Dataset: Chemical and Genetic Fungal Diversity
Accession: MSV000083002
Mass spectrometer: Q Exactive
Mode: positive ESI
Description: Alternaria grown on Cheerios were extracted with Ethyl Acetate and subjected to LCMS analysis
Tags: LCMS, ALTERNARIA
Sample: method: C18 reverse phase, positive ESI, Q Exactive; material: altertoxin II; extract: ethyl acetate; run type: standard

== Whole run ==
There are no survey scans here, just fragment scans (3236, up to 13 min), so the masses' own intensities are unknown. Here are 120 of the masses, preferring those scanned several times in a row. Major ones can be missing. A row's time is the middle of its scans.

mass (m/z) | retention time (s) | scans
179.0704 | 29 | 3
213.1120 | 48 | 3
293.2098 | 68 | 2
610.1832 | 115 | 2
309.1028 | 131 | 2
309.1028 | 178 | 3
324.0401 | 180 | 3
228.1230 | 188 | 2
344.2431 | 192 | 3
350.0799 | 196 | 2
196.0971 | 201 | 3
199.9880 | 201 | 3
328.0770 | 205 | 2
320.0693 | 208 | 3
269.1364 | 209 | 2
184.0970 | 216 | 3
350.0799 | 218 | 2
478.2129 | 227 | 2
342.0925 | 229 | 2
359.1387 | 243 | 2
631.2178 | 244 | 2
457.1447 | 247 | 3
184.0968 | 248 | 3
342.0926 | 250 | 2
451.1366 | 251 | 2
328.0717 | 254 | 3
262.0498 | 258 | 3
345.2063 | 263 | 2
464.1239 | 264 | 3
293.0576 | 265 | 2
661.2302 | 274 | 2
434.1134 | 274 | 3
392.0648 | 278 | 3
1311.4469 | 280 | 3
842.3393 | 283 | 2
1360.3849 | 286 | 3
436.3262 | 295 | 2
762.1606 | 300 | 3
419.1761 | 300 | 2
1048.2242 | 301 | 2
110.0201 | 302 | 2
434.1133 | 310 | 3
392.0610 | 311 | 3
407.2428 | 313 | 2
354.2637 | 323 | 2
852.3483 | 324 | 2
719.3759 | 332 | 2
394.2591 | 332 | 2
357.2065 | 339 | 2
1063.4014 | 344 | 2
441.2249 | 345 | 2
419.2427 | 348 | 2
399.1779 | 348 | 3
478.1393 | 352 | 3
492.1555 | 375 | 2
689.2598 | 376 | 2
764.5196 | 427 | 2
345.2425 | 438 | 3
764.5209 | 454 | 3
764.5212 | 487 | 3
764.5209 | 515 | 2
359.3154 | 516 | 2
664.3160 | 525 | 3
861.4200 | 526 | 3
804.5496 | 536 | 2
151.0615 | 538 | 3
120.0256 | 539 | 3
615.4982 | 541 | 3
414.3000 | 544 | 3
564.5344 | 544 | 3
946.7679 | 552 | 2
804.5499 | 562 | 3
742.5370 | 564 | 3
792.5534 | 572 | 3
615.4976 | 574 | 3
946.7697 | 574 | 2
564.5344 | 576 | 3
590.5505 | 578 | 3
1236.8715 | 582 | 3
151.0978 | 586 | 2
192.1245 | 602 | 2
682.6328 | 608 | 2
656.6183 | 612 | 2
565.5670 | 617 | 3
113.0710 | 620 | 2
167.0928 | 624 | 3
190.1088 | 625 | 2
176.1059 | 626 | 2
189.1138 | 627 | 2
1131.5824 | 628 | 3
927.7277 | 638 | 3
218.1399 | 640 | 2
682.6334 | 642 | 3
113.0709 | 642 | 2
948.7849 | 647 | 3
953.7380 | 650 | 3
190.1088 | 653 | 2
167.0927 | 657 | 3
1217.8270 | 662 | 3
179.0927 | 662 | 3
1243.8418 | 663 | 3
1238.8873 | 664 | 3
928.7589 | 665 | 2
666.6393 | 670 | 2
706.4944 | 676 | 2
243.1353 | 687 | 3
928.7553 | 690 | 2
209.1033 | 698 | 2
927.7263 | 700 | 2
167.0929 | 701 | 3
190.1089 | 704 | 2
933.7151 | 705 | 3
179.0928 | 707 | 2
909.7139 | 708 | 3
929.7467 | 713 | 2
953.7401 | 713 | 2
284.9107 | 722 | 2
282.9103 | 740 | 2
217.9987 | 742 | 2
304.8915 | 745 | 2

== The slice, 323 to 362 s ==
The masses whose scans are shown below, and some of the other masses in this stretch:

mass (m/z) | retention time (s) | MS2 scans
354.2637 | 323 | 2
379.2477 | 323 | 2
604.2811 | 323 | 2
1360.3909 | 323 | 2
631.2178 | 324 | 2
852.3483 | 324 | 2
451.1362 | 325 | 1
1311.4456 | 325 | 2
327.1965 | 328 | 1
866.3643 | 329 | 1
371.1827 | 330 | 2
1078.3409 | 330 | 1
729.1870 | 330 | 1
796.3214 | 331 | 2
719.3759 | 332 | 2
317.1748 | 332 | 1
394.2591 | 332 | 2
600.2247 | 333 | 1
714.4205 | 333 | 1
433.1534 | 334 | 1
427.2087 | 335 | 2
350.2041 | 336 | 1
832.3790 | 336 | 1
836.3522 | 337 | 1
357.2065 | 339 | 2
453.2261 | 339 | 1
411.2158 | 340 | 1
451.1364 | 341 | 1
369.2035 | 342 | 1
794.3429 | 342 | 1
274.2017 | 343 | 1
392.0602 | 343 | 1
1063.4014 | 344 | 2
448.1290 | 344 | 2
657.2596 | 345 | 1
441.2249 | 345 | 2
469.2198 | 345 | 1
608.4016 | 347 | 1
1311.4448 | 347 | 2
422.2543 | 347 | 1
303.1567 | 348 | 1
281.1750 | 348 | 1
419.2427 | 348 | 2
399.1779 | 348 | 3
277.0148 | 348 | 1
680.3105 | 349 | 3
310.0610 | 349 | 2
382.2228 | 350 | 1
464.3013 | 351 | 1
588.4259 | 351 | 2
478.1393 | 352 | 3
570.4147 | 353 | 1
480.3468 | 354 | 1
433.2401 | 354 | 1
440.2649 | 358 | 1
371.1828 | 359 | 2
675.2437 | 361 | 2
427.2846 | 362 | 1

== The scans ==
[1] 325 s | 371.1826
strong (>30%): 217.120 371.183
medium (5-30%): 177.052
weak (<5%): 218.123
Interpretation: Fragment formulas: 217.120 C12H18NaO2+, 177.052 C8H10NaO3+. Likely formula C20H28O5 ([M+Na]+, ion C20H28NaO5+).

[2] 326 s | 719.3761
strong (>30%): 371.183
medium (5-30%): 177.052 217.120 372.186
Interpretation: Comes out with scan 1, and the two masses fit one molecule, C20H28O5, as [M+Na]+ there and [2M+Na]+ here. That would make the ion C40H56NaO10+.

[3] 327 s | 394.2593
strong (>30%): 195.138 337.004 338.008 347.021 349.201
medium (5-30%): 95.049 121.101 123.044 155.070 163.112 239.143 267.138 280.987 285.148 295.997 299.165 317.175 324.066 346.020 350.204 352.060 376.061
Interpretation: Losses from the precursor: C2H7N to 349.201. Assigned ions: 349.201 C20H29O5+, 195.138 C12H19O2+, 163.112 C11H15O+, 123.044 C7H7O2+. The ion is C22H36NO5+.

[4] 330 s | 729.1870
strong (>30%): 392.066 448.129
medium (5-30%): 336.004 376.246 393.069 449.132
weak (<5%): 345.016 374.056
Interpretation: Formula: undetermined. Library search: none.

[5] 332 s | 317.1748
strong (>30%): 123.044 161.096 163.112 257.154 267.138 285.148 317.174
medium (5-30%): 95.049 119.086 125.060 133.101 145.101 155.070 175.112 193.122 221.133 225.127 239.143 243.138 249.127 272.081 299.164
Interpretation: Assigned ions: 163.112 C11H15O+, 123.044 C7H7O2+. The ion is C19H25O4+.

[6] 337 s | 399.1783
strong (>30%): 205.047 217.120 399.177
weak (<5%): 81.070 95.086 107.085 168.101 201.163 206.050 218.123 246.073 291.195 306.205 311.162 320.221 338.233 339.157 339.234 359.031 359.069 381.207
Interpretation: Peaks explained: 339.157 C19H24NaO4+, 311.162 C18H24NaO3+, 217.120 C12H18NaO2+, 205.047 C9H10NaO4+. Likely formula C21H28O6 ([M+Na]+, ion C21H28NaO6+).

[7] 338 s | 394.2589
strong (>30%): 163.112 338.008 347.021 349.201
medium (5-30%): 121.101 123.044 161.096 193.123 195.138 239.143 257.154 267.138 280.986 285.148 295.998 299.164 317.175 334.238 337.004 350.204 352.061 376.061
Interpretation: Fragment formulas: 349.201 C20H29O5+, 163.112 C11H15O+. The ion is C22H36NO5+.

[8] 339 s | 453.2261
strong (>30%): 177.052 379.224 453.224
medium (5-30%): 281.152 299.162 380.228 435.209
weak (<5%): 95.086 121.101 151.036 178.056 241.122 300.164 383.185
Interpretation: Fragments: 379.224 C23H32NaO3+, 177.052 C8H10NaO3+. Likely formula C25H34O6 ([M+Na]+, ion C25H34NaO6+).

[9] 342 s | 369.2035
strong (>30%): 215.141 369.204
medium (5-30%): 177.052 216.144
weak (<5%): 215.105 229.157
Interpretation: Fragment formulas: 215.141 C13H20NaO+, 215.105 C12H16NaO2+, 177.052 C8H10NaO3+. Likely formula C21H30O4 ([M+Na]+, ion C21H30NaO4+).

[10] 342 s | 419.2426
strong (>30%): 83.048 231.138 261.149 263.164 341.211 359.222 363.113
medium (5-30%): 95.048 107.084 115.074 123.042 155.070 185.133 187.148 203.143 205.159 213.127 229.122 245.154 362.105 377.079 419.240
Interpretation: Peaks explained: 359.222 C22H31O4+, 341.211 C22H29O3+, 263.164 C16H23O3+, 261.149 C16H21O3+, 231.138 C15H19O2+, 213.127 C15H17O+. The ion is C24H35O6+.

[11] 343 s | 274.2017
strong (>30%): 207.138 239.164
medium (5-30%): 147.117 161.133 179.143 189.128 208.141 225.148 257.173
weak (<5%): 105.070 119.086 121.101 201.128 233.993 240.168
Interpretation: Fragments: 239.164 C14H23O3+, 207.138 C13H19O2+, 179.143 C12H19O+, 161.133 C12H17+. Likely formula C14H24O4 ([M+NH4]+, ion C14H28NO4+).

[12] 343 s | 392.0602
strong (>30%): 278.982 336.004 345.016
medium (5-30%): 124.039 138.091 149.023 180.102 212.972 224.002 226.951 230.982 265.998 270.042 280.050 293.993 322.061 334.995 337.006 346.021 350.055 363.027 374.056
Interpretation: Fragments with one fitting formula: 138.091 C8H12NO+, 124.039 C6H6NO2+. Formula: undetermined. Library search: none.

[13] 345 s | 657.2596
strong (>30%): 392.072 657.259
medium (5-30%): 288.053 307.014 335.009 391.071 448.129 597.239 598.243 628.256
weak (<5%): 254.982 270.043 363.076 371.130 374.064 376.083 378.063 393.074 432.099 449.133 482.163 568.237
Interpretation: Losses from the precursor: C2H4O2 to 597.239. Formula: undetermined. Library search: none.

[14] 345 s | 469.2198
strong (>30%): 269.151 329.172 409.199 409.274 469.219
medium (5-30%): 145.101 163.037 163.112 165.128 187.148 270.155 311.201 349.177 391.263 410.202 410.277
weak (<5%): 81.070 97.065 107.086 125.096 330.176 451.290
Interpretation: Likely formula C25H34O7 ([M+Na]+, ion C25H34NaO7+).

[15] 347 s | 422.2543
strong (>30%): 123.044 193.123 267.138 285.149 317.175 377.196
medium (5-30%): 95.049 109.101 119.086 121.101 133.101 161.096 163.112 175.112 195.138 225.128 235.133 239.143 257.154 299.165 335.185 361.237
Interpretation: Assigned ions: 377.196 C21H29O6+, 317.175 C19H25O4+, 123.044 C7H7O2+. Likely formula C23H32O6 ([M+NH4]+, ion C23H36NO6+).

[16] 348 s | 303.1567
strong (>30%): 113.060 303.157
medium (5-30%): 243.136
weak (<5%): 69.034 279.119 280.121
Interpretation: Losses from the precursor: C2H4O2 to 243.136. Fragments: 243.136 C14H20NaO2+, 113.060 C6H9O2+. [M+Na]+ of C16H24O4; best candidate, uncertain: CC1CCCC=CC2CC(O)CC2C(O)C=CC(=O)O1.
Chance of each structure for C16H24O4 [M+Na]+: 66% CC1CCCC=CC2CC(O)CC2C(O)C=CC(=O)O1; 7% CC1CCC2C(C)C(=O)OC34CC23C1CCC(C)(O)O4; 27% something else

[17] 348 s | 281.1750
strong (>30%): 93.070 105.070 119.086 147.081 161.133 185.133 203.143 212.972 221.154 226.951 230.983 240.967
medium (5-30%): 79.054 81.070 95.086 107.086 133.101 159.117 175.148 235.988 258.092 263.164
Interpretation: Comes out with scan 16, and the two masses fit one molecule, C16H24O4, as [M+Na]+ there and [M+H]+ here. So this ion is probably C16H25O4+.

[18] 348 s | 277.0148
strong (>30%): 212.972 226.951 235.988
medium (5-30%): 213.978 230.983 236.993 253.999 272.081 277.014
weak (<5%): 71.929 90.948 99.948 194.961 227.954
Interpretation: Reads as inorganic or metal-containing ion.

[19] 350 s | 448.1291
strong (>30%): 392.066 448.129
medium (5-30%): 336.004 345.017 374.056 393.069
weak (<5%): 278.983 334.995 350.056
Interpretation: Reads as metal adduct ion.

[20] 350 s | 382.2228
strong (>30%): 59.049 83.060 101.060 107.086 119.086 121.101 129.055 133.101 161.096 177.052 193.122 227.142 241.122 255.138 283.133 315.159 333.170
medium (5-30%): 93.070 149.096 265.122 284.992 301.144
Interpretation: Peaks explained: 283.133 C18H19O3+, 129.055 C6H9O3+. Likely formula C20H28O6 ([M+NH4]+, ion C20H32NO6+).
Chance of each structure for C20H28O6 [M+NH4]+: 28% COC(=O)CC1(CC=C(C)CCC=C(C)C(=O)OC)CC(=O)CCC1=O; 72% something else

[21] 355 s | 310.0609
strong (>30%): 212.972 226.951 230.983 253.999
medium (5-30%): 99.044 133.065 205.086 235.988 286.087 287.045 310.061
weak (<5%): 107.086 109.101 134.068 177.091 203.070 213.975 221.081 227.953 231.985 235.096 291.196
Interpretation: Reads as inorganic or metal-containing ion.

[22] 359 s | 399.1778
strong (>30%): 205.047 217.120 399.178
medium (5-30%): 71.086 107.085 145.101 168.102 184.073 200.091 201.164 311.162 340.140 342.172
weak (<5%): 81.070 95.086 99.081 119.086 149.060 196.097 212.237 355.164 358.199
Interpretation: Fragment formulas: 311.162 C18H24NaO3+, 217.120 C12H18NaO2+, 205.047 C9H10NaO4+, 201.164 C15H21+. Best ion formula, uncertain: C21H28NaO6+.

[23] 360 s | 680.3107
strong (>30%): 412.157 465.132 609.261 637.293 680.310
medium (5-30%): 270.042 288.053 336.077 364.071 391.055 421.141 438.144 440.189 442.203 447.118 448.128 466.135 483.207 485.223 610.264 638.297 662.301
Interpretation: Formula: undetermined. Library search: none.

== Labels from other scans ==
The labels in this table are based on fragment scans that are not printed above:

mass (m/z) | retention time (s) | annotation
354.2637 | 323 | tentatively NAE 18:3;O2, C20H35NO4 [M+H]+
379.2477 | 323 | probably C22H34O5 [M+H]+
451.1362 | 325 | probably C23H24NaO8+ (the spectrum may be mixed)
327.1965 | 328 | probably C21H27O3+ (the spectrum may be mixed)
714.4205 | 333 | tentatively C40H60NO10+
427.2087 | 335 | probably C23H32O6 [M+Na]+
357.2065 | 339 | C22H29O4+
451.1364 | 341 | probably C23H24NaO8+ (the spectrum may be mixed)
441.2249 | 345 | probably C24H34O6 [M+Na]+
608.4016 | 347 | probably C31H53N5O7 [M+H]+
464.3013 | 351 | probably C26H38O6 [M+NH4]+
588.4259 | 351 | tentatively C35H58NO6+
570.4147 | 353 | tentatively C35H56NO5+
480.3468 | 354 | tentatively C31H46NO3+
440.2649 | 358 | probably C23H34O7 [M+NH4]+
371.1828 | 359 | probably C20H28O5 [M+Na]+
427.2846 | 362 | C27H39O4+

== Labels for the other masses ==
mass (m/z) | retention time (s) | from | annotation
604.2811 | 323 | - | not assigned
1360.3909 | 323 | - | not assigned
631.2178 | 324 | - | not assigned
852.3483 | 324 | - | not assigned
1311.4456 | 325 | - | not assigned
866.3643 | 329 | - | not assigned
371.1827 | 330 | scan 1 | probably C20H28O5 [M+Na]+
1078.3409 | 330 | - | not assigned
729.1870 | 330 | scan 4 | not assigned
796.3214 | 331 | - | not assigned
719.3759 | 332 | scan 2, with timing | probably [2M+Na]+ of the molecule that gives 371.1827 (C20H28O5)
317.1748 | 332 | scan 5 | C19H25O4+
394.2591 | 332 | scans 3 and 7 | probably C22H36NO5+
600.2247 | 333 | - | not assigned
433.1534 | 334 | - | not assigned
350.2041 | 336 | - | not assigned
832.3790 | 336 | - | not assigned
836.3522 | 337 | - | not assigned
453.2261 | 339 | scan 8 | probably C25H34O6 [M+Na]+
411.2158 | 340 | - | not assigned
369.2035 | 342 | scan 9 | probably C21H30O4 [M+Na]+
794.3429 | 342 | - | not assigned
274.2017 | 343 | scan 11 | probably C14H24O4 [M+NH4]+
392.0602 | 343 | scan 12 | not assigned
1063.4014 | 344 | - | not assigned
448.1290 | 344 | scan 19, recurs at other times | probably a metal adduct ion (perhaps background, or a peak's tail)
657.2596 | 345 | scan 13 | not assigned
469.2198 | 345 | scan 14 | probably C25H34O7 [M+Na]+
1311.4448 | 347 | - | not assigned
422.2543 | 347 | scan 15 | probably C23H32O6 [M+NH4]+
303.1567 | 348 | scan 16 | tentatively CC1CCCC=CC2CC(O)CC2C(O)C=CC(=O)O1, C16H24O4 [M+Na]+
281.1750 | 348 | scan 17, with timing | probably [M+H]+ of the molecule that gives 303.1567 (tentatively CC1CCCC=CC2CC(O)CC2C(O)C=CC(=O)O1)
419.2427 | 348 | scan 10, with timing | probably [M+H]+ of the molecule that gives 441.2249 (C24H34O6)
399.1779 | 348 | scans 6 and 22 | probably C21H28O6 [M+Na]+
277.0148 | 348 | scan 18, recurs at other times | probably an inorganic or metal-containing ion (perhaps background, or a peak's tail)
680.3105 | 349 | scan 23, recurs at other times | not assigned (perhaps background, or a peak's tail)
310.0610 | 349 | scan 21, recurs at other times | probably an inorganic or metal-containing ion (perhaps background, or a peak's tail)
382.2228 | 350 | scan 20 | probably C20H28O6 [M+NH4]+
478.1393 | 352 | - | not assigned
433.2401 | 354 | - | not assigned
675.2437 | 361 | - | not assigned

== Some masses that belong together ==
- At 330 s, 2 masses probably come from one molecule, C20H28O5: 371.1827 [M+Na]+ and 719.3759 [2M+Na]+.
- At 345 s, 2 masses probably come from one molecule, C24H34O6: 441.2249 [M+Na]+ and 419.2427 [M+H]+.
- At 348 s, 2 masses probably come from one molecule, tentatively CC1CCCC=CC2CC(O)CC2C(O)C=CC(=O)O1 (C16H24O4): 303.1567 [M+Na]+ and 281.1750 [M+H]+.